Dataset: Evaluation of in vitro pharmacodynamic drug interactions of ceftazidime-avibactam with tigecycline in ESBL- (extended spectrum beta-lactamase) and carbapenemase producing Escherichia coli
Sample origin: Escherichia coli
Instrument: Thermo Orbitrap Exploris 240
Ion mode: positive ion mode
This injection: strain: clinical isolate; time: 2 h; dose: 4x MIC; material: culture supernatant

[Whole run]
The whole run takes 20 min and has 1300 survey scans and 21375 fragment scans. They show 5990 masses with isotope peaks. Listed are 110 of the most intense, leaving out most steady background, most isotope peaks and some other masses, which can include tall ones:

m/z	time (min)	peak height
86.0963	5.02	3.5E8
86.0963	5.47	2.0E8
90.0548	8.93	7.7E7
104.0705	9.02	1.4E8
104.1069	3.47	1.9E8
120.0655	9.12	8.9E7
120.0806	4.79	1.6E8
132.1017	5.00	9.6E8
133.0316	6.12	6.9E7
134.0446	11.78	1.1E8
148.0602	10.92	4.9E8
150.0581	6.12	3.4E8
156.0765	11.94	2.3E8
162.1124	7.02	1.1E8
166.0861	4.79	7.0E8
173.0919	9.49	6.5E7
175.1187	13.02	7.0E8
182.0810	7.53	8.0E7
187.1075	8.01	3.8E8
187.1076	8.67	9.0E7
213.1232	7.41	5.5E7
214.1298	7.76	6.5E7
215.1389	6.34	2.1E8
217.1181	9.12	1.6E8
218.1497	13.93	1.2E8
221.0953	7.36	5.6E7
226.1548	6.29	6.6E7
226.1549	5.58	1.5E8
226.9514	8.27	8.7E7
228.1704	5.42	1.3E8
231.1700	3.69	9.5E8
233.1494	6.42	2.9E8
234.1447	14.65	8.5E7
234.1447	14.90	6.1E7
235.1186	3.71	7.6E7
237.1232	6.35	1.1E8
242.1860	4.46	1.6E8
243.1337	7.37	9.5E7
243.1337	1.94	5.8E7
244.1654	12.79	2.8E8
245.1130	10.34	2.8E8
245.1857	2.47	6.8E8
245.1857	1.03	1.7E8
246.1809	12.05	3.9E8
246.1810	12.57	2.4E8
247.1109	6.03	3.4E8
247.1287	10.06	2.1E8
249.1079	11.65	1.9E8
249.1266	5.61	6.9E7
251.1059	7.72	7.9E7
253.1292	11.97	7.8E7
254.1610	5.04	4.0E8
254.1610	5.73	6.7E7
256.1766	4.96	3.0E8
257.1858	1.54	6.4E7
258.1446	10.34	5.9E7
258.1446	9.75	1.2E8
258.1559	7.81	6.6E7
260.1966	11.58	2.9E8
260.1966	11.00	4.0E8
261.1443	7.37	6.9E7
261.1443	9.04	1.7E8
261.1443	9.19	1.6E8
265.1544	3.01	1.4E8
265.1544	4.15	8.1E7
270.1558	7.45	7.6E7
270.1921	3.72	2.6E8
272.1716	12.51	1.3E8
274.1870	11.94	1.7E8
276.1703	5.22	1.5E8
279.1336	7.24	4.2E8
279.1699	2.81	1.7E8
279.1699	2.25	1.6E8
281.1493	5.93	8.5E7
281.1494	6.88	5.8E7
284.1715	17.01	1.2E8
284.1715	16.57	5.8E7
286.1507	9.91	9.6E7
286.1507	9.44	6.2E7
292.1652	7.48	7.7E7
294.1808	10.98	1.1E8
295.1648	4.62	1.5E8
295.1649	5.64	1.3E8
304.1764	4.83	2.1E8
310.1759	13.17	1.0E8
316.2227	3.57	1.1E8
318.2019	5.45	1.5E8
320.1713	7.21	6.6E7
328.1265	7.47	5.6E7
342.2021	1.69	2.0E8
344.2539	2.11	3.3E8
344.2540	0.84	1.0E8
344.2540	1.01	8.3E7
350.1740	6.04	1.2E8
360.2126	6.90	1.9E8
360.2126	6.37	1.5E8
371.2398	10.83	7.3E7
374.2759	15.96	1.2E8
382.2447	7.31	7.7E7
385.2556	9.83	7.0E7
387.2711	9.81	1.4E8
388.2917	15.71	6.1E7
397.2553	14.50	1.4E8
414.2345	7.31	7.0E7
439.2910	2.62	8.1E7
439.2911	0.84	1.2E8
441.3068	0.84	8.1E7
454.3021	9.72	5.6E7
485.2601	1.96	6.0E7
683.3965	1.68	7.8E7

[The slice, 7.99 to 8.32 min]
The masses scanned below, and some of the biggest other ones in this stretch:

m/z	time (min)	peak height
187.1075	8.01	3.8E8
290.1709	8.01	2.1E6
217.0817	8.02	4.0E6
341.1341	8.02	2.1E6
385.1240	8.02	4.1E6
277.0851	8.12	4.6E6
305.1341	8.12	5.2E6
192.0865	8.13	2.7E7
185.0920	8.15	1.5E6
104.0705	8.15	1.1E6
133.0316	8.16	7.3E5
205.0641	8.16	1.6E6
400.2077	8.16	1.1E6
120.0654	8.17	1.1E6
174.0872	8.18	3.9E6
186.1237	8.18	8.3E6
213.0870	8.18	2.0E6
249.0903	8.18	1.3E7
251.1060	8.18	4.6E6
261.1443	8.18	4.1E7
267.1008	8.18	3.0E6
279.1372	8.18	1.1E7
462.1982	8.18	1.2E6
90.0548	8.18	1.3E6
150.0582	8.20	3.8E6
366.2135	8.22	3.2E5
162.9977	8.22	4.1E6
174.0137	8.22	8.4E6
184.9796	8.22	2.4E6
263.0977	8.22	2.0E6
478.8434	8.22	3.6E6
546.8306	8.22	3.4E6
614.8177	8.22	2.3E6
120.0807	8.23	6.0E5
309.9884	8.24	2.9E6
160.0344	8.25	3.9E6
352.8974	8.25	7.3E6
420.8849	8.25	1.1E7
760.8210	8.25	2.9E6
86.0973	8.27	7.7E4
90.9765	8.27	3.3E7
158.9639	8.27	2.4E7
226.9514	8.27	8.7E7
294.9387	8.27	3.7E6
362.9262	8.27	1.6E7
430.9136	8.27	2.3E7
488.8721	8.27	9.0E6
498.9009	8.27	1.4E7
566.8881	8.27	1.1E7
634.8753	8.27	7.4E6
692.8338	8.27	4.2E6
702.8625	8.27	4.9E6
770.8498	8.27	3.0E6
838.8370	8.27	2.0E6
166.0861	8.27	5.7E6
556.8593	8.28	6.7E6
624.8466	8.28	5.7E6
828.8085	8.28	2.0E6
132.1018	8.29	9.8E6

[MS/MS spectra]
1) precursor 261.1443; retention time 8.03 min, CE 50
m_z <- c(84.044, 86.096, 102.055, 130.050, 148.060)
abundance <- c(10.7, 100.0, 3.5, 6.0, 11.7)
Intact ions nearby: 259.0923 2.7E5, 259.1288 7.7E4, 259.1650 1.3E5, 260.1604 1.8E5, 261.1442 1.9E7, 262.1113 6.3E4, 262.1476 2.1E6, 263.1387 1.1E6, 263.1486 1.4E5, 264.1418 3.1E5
Likely Leu-Glu, CC(C)CC(N)C(=O)NC(CCC(=O)O)C(=O)O or a close isomer (C11H20N2O5, [M+H]+). Class: Carboxylic acids and derivatives.
Annotated peaks: m/z 148.060 C5H10NO4+; m/z 130.050 C5H8NO3+; m/z 86.096 C5H12N+; m/z 84.044 C4H6NO+

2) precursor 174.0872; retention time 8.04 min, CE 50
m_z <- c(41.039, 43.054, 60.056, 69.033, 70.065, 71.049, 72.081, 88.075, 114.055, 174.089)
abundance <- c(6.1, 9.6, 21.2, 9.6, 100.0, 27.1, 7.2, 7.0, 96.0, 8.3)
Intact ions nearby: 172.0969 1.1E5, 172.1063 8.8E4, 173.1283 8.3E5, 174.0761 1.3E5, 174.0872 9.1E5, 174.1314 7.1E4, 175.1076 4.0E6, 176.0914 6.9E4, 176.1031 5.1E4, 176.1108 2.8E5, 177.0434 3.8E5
Tentatively 2-oxoarginine, N=C(N)NCCCC(=O)C(=O)O (C6H11N3O3, [M+H]+). Class: Carboxylic acids and derivatives.
Possible structures for C6H11N3O3 [M+H]+ (probability): 2-oxoarginine, N=C(N)NCCCC(=O)C(=O)O 69%; none of these 31%
Annotated peaks: m/z 174.089 C6H12N3O3+ precursor; m/z 114.055 C5H8NO2+ loss of CH4N2O; m/z 88.075 C4H10NO+ loss of C2H2N2O2; m/z 72.081 C4H10N+; m/z 71.049 C4H7O+; m/z 70.065 C4H8N+; m/z 69.033 C4H5O+; m/z 43.054 C3H7+; m/z 41.039 C3H5+

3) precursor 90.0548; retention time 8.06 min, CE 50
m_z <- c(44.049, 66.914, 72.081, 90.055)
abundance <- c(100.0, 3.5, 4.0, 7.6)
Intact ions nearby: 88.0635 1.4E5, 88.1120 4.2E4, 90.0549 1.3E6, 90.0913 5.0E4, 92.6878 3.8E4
Likely formula C3H7NO2 ([M+H]+, ion C3H8NO2+).
Possible structures for C3H7NO2 [M+H]+ (probability): Alanine, CC(N)C(=O)O 34%; none of these 66%
Annotated peaks: m/z 90.055 C3H8NO2+ precursor; m/z 44.049 C2H6N+ loss of CH2O2

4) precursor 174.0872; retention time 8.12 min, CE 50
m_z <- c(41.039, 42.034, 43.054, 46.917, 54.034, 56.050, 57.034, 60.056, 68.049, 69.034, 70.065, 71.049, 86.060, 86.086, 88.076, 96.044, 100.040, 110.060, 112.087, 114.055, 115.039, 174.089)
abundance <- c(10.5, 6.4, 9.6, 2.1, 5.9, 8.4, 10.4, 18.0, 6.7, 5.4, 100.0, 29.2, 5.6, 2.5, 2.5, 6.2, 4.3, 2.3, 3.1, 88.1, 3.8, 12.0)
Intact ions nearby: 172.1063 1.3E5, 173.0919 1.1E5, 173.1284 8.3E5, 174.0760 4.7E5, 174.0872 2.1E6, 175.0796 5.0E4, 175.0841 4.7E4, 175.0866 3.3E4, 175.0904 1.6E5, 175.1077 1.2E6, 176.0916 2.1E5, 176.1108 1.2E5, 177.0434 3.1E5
Tentatively 2-oxoarginine, N=C(N)NCCCC(=O)C(=O)O (C6H11N3O3, [M+H]+). Class: Carboxylic acids and derivatives.
Possible structures for C6H11N3O3 [M+H]+ (probability): 2-oxoarginine, N=C(N)NCCCC(=O)C(=O)O 67%; none of these 33%
Annotated peaks: m/z 174.089 C6H12N3O3+ precursor; m/z 114.055 C5H8NO2+ loss of CH4N2O; m/z 100.040 C4H6NO2+ loss of C2H6N2O; m/z 96.044 C5H6NO+ loss of CH6N2O2; m/z 86.060 C4H8NO+ loss of C2H4N2O2; m/z 71.049 C4H7O+; m/z 70.065 C4H8N+; m/z 69.034 C4H5O+; m/z 68.049 C4H6N+; m/z 57.034 C3H5O+; m/z 56.050 C3H6N+; m/z 54.034 C3H4N+; m/z 43.054 C3H7+; m/z 42.034 C2H4N+; m/z 41.039 C3H5+

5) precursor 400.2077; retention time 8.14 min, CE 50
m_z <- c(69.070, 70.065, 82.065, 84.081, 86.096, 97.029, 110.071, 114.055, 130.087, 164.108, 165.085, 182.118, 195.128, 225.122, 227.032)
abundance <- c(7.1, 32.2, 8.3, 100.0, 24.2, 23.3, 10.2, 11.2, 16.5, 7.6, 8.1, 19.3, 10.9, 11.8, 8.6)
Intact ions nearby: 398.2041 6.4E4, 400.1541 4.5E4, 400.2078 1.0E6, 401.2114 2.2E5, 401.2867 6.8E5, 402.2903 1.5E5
Best ion formula, uncertain: C18H30N3O7+. Another ion of the same compound would help confirm this.
Annotated peaks: m/z 182.118 C10H16NO2+; m/z 130.087 C6H12NO2+; m/z 114.055 C5H8NO2+; m/z 110.071 C5H8N3+; m/z 97.029 C5H5O2+; m/z 86.096 C5H12N+; m/z 84.081 C5H10N+; m/z 82.065 C5H8N+; m/z 70.065 C4H8N+; m/z 69.070 C5H9+

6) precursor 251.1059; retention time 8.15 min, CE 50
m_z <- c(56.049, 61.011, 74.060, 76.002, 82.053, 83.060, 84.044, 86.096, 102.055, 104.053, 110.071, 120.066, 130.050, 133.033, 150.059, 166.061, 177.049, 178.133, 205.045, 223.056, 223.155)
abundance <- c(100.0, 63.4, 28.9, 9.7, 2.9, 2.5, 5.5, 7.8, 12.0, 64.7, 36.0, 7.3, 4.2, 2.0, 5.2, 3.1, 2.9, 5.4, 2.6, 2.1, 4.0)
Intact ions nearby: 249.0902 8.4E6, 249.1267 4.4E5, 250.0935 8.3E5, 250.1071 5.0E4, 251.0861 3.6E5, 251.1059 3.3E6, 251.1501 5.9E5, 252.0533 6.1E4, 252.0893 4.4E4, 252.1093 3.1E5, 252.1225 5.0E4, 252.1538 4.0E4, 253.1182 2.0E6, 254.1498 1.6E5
Likely Thr-Met, CSCCC(NC(=O)C(N)C(C)O)C(=O)O or a close isomer (C9H18N2O4S, [M+H]+). Class: Carboxylic acids and derivatives.
Annotated peaks: m/z 150.059 C5H12NO2S+; m/z 130.050 C5H8NO3+; m/z 120.066 C4H10NO3+; m/z 104.053 C4H10NS+; m/z 102.055 C4H8NO2+; m/z 86.096 C5H12N+; m/z 84.044 C4H6NO+; m/z 74.060 C3H8NO+; m/z 61.011 C2H5S+; m/z 56.049 C3H6N+

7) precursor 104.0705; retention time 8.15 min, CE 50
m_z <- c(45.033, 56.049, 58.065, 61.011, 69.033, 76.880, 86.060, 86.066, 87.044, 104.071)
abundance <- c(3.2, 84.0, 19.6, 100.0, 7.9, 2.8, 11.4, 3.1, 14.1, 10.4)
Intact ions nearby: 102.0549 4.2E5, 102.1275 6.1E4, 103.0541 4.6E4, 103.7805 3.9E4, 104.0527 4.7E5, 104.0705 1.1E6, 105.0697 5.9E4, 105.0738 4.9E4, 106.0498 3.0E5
Likely formula C4H9NO2 ([M+H]+, ion C4H10NO2+).
Possible structures for C4H9NO2 [M+H]+ (probability): (3-aminooxetan-3-yl)methanol, NC1(CO)COC1 11%; none of these 89%
Annotated peaks: m/z 104.071 C4H10NO2+ precursor; m/z 87.044 C4H7O2+ loss of NH3; m/z 86.060 C4H8NO+ loss of H2O; m/z 69.033 C4H5O+ loss of H2O + NH3; m/z 58.065 C3H8N+ loss of CH2O2; m/z 56.049 C3H6N+ loss of CH4O2

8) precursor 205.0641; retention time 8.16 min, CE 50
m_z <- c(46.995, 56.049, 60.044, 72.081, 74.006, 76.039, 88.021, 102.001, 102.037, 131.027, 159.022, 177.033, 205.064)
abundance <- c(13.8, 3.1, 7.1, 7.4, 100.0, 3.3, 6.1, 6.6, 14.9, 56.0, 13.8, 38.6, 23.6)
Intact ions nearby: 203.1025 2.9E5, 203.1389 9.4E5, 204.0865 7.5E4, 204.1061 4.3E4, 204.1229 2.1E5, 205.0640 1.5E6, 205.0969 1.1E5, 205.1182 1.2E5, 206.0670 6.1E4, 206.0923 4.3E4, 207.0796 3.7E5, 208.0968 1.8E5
Ion formula C7H13N2O3S+; adduct and structure open. Class: Carboxylic acids and derivatives.
Annotated peaks: m/z 205.064 C7H13N2O3S+ precursor; m/z 177.033 C5H9N2O3S+ loss of C2H4; m/z 159.022 C5H7N2O2S+ loss of C2H6O; m/z 131.027 C4H7N2OS+ loss of C3H6O2; m/z 102.037 C4H8NS+; m/z 102.001 C3H4NOS+; m/z 88.021 C3H6NS+; m/z 74.006 C2H4NS+; m/z 72.081 C4H10N+; m/z 60.044 C2H6NO+; m/z 46.995 CH3S+

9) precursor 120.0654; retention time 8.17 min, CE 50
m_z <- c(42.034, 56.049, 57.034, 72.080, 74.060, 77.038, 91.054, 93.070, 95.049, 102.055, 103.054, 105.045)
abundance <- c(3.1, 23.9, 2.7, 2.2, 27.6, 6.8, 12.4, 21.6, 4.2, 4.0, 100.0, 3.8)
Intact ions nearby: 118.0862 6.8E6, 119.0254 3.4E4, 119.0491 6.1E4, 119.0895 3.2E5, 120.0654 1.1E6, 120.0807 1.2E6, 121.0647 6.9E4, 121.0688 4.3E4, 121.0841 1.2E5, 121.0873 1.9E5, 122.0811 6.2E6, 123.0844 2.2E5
Ion formula C4H10NO3+; adduct and structure open. The spectrum may be mixed.

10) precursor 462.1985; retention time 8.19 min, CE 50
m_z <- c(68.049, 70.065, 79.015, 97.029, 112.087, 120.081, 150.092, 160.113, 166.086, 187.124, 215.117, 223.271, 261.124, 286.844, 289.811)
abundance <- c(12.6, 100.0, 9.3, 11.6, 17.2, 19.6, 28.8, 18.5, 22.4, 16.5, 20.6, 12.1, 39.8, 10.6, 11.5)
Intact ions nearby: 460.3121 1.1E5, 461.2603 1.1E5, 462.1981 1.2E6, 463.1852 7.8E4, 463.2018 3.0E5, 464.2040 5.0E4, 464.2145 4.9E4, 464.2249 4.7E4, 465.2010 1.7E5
By mass alone: 166.086 C9H12NO2+, 120.081 C8H10N+, 112.087 C5H10N3+, 97.029 C5H5O2+, 70.065 C4H8N+, 68.049 C4H6N+. Often a marker: 120.081 (phenylalanine immonium), 70.065 (proline immonium); isomers are possible. Formula: undetermined. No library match.

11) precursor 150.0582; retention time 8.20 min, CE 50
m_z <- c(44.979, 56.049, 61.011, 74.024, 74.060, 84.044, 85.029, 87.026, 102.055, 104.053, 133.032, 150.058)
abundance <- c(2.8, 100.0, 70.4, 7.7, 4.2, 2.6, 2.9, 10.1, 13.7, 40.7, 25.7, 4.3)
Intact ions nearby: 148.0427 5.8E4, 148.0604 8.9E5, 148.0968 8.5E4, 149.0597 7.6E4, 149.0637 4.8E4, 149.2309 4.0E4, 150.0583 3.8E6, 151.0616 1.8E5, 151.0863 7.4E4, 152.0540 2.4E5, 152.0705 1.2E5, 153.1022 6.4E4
C5H11NO2S, seen as [M+H]+. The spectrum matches Methionine, C(CSC)C(N)C(=O)O (MSI level 2). No standard was run, so an isomer is possible.
Annotated peaks: m/z 150.058 C5H12NO2S+ precursor; m/z 133.032 C5H9O2S+ loss of NH3; m/z 104.053 C4H10NS+ loss of CH2O2; m/z 102.055 C4H8NO2+ loss of CH4S; m/z 87.026 C4H7S+ loss of CH5NO2; m/z 85.029 C4H5O2+; m/z 84.044 C4H6NO+; m/z 74.060 C3H8NO+ loss of C2H4OS; m/z 74.024 C2H4NO2+ loss of C3H8S; m/z 61.011 C2H5S+ loss of C3H7NO2; m/z 56.049 C3H6N+ loss of C2H6O2S

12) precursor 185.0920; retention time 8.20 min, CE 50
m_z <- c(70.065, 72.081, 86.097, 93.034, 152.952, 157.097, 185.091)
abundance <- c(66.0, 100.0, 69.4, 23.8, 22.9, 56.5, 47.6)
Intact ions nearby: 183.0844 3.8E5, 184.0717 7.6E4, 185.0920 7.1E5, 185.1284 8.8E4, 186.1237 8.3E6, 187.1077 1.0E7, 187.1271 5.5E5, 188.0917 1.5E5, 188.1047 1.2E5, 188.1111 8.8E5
Likely formula C8H12N2O3 ([M+H]+, ion C8H13N2O3+).
Annotated peaks: m/z 185.091 C8H13N2O3+ precursor; m/z 157.097 C7H13N2O2+ loss of CO; m/z 93.034 C6H5O+ loss of C2H8N2O2; m/z 86.097 C5H12N+ loss of C3HNO3; m/z 72.081 C4H10N+; m/z 70.065 C4H8N+

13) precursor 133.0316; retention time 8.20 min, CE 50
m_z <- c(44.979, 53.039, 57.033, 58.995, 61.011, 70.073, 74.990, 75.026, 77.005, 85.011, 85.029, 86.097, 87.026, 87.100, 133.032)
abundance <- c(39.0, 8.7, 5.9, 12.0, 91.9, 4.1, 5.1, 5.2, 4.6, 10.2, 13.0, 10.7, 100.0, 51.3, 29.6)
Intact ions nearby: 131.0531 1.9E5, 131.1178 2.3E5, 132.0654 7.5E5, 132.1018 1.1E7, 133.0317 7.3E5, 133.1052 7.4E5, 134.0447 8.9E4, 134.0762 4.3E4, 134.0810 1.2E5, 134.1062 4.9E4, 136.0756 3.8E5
Losses from the precursor: CH2O2 to 87.026. By mass alone: 85.029 C4H5O2+, 57.033 C3H5O+, 53.039 C4H5+. Formula: undetermined. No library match. The spectrum may be mixed.

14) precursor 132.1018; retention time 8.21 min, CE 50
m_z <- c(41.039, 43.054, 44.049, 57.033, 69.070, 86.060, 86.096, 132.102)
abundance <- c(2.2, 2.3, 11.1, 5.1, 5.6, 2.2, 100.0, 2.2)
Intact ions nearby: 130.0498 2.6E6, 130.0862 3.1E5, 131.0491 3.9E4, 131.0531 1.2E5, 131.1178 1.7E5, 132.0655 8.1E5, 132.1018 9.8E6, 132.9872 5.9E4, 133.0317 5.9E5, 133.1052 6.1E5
Formula C6H13NO2, ion [M+H]+. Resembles Leucine (CC(C)CC(N)C(=O)O) but not peak for peak; possibly an isomer. Ambiguous: Norleucine (CCCCC(N)C(=O)O) fits too. Belongs to Organic acids and derivatives > Carboxylic acids and derivatives.
Annotated peaks: m/z 132.102 C6H14NO2+ precursor; m/z 86.096 C5H12N+ loss of CH2O2; m/z 69.070 C5H9+ loss of CH5NO2; m/z 44.049 C2H6N+ loss of C4H8O2; m/z 43.054 C3H7+ loss of C3H7NO2; m/z 41.039 C3H5+ loss of C3H9NO2

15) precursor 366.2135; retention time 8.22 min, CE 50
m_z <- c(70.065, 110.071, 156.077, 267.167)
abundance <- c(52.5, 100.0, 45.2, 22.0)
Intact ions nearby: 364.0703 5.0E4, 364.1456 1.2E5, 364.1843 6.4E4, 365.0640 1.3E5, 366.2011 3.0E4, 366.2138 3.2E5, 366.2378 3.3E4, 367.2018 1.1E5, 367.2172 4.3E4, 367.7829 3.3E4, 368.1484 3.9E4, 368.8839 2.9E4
Likely formula C17H27N5O4 ([M+H]+, ion C17H28N5O4+).
Annotated peaks: m/z 156.077 C6H10N3O2+; m/z 110.071 C5H8N3+; m/z 70.065 C4H8N+

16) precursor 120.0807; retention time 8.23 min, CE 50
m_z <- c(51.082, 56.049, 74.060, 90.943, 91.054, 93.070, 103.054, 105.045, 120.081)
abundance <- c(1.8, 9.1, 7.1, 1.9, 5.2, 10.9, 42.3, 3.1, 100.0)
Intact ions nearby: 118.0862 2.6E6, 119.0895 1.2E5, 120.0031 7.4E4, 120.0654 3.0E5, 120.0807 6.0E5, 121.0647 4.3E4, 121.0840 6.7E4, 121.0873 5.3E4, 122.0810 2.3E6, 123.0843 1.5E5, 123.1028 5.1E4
Ion formula C8H10N+; adduct and structure open. Possibly formed in the source.
Annotated peaks: m/z 120.081 C8H10N+ precursor; m/z 103.054 C8H7+ loss of NH3; m/z 93.070 C7H9+ loss of HCN; m/z 91.054 C7H7+ loss of CH3N; m/z 56.049 C3H6N+ loss of C5H4

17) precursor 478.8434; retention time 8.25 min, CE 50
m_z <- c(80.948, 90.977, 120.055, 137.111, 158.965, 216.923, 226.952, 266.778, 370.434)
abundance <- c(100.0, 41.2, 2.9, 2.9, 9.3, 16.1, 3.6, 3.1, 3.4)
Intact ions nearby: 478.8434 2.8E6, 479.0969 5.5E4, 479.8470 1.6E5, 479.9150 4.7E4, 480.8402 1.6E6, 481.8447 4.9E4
Likely inorganic or metal-containing ion.

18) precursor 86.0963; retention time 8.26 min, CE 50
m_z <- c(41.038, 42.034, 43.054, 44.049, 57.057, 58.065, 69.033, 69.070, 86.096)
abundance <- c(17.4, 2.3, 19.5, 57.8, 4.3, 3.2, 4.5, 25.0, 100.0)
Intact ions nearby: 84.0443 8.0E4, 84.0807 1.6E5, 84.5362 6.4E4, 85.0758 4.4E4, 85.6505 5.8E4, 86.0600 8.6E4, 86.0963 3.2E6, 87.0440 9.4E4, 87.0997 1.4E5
Ion formula C5H12N+; adduct and structure open.
Annotated peaks: m/z 86.096 C5H12N+ precursor; m/z 69.070 C5H9+ loss of NH3; m/z 58.065 C3H8N+ loss of C2H4; m/z 44.049 C2H6N+ loss of C3H6; m/z 43.054 C3H7+ loss of C2H5N; m/z 42.034 C2H4N+ loss of C3H8; m/z 41.038 C3H5+ loss of C2H7N

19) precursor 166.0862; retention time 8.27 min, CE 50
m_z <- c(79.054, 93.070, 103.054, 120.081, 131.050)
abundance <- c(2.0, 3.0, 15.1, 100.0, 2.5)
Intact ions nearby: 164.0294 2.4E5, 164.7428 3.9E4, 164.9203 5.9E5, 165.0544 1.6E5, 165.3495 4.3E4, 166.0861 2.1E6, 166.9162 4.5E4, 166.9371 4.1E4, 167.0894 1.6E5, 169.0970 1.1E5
Putatively Phenylalanine (C9H11NO2, [M+H]+): NC(Cc1ccccc1)C(=O)O.
Annotated peaks: m/z 131.050 C9H7O+ loss of H2O + NH3; m/z 120.081 C8H10N+ loss of CH2O2; m/z 103.054 C8H7+ loss of CH5NO2; m/z 93.070 C7H9+ loss of C2H3NO2; m/z 79.054 C6H7+ loss of C3H5NO2

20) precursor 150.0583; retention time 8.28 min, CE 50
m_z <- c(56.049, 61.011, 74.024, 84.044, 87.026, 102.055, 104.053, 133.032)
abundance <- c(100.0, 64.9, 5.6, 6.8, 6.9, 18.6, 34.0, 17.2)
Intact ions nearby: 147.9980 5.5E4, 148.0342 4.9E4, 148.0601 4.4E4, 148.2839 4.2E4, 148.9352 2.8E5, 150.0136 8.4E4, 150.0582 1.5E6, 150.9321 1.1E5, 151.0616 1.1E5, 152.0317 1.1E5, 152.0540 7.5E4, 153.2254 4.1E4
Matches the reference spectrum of Methionine. Formula C5H11NO2S, ion [M+H]+, structure C(=O)(O)C(N)CCSC. Compound class: Organic acids and derivatives / Carboxylic acids and derivatives.
Annotated peaks: m/z 133.032 C5H9O2S+ loss of NH3; m/z 104.053 C4H10NS+ loss of CH2O2; m/z 102.055 C4H8NO2+ loss of CH4S; m/z 87.026 C4H7S+ loss of CH5NO2; m/z 84.044 C4H6NO+; m/z 74.024 C2H4NO2+ loss of C3H8S; m/z 61.011 C2H5S+ loss of C3H7NO2; m/z 56.049 C3H6N+ loss of C2H6O2S

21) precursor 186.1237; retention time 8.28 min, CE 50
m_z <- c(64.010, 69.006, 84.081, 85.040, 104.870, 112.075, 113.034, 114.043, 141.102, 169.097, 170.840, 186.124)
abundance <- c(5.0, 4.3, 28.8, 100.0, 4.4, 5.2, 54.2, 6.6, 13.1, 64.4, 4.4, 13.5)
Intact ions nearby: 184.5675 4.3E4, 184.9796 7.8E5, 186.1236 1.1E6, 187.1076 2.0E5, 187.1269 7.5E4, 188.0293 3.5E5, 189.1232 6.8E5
Ion formula C8H16N3O2+; adduct and structure open. Class: Carboxylic acids and derivatives.
Possible structures for C8H15N3O2 [M+H]+ (probability): NCCCCC1NC(=O)CNC1=O 34%; none of these 66%
Annotated peaks: m/z 186.124 C8H16N3O2+ precursor; m/z 169.097 C8H13N2O2+ loss of NH3; m/z 141.102 C7H13N2O+ loss of CH3NO; m/z 113.034 C4H5N2O2+ loss of C4H11N; m/z 112.075 C6H10NO+ loss of C2H6N2O; m/z 85.040 C3H5N2O+; m/z 84.081 C5H10N+

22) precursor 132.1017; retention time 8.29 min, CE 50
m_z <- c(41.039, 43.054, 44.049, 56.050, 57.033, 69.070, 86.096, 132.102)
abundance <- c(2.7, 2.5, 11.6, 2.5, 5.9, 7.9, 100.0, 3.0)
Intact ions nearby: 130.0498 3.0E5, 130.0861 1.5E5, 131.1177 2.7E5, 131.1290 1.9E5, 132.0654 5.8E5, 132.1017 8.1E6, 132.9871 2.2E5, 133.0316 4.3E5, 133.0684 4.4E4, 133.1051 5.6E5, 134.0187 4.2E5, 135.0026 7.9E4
Level 3: C6H13NO2 | [M+H]+ | Leucine or isomer | CC(C)CC(N)C(=O)O Ambiguous: Norleucine (CCCCC(N)C(=O)O) fits too.
Annotated peaks: m/z 132.102 C6H14NO2+ precursor; m/z 86.096 C5H12N+ loss of CH2O2; m/z 69.070 C5H9+ loss of CH5NO2; m/z 44.049 C2H6N+ loss of C4H8O2; m/z 43.054 C3H7+ loss of C3H7NO2; m/z 41.039 C3H5+ loss of C3H9NO2

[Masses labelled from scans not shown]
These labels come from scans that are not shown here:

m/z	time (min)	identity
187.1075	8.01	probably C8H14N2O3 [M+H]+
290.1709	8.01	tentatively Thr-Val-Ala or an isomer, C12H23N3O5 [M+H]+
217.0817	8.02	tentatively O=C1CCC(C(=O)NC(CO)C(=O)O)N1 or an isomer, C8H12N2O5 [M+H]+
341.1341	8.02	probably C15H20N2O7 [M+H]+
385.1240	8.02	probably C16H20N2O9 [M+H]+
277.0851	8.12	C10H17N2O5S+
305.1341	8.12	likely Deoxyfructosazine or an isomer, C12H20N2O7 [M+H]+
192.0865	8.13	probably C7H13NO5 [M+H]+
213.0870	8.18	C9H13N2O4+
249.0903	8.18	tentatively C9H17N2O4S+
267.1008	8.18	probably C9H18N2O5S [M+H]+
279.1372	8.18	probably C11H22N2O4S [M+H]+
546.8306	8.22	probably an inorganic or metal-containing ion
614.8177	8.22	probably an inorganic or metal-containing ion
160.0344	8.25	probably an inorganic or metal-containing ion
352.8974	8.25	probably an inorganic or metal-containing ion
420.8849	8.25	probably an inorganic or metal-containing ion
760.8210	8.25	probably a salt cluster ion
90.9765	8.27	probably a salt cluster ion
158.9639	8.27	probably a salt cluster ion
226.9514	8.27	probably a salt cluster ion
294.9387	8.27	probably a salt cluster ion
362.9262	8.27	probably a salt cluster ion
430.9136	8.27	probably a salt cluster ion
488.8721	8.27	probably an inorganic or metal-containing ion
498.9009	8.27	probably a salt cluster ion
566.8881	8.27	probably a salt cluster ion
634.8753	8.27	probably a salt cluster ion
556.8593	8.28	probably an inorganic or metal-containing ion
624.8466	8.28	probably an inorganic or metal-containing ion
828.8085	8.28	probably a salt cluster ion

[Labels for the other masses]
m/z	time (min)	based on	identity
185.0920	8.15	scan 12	probably C8H12N2O3 [M+H]+
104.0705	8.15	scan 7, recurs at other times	probably C4H9NO2 [M+H]+ (perhaps background, or a peak's tail)
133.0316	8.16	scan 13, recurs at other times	unlabelled (perhaps background, or a peak's tail)
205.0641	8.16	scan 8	C7H13N2O3S+
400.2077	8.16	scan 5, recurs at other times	tentatively C18H30N3O7+ (perhaps background, or a peak's tail)
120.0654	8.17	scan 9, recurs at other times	probably C4H10NO3+ (the spectrum may be mixed) (perhaps background, or a peak's tail)
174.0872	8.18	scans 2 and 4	tentatively 2-oxoarginine, C6H11N3O3 [M+H]+
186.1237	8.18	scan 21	C8H16N3O2+
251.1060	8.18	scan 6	likely Thr-Met or an isomer, C9H18N2O4S [M+H]+
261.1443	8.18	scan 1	likely Leu-Glu or an isomer, C11H20N2O5 [M+H]+
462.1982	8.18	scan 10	unlabelled
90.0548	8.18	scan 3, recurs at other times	probably C3H7NO2 [M+H]+ (perhaps background, or a peak's tail)
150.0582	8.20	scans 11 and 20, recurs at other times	putatively Methionine, C5H11NO2S [M+H]+ (perhaps background, or a peak's tail)
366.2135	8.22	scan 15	probably C17H27N5O4 [M+H]+
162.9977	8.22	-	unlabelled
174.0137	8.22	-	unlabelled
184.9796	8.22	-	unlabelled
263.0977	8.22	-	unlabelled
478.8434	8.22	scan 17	probably an inorganic or metal-containing ion
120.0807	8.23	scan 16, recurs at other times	C8H10N+ (perhaps background, or a peak's tail)
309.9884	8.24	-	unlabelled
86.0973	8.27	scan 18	C5H12N+
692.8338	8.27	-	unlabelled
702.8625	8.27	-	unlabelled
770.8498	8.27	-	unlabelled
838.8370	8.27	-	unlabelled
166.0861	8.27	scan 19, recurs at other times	putatively Phenylalanine, C9H11NO2 [M+H]+ (perhaps background, or a peak's tail)
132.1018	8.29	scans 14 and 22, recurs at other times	tentatively Leucine or an isomer, C6H13NO2 [M+H]+ (perhaps background, or a peak's tail)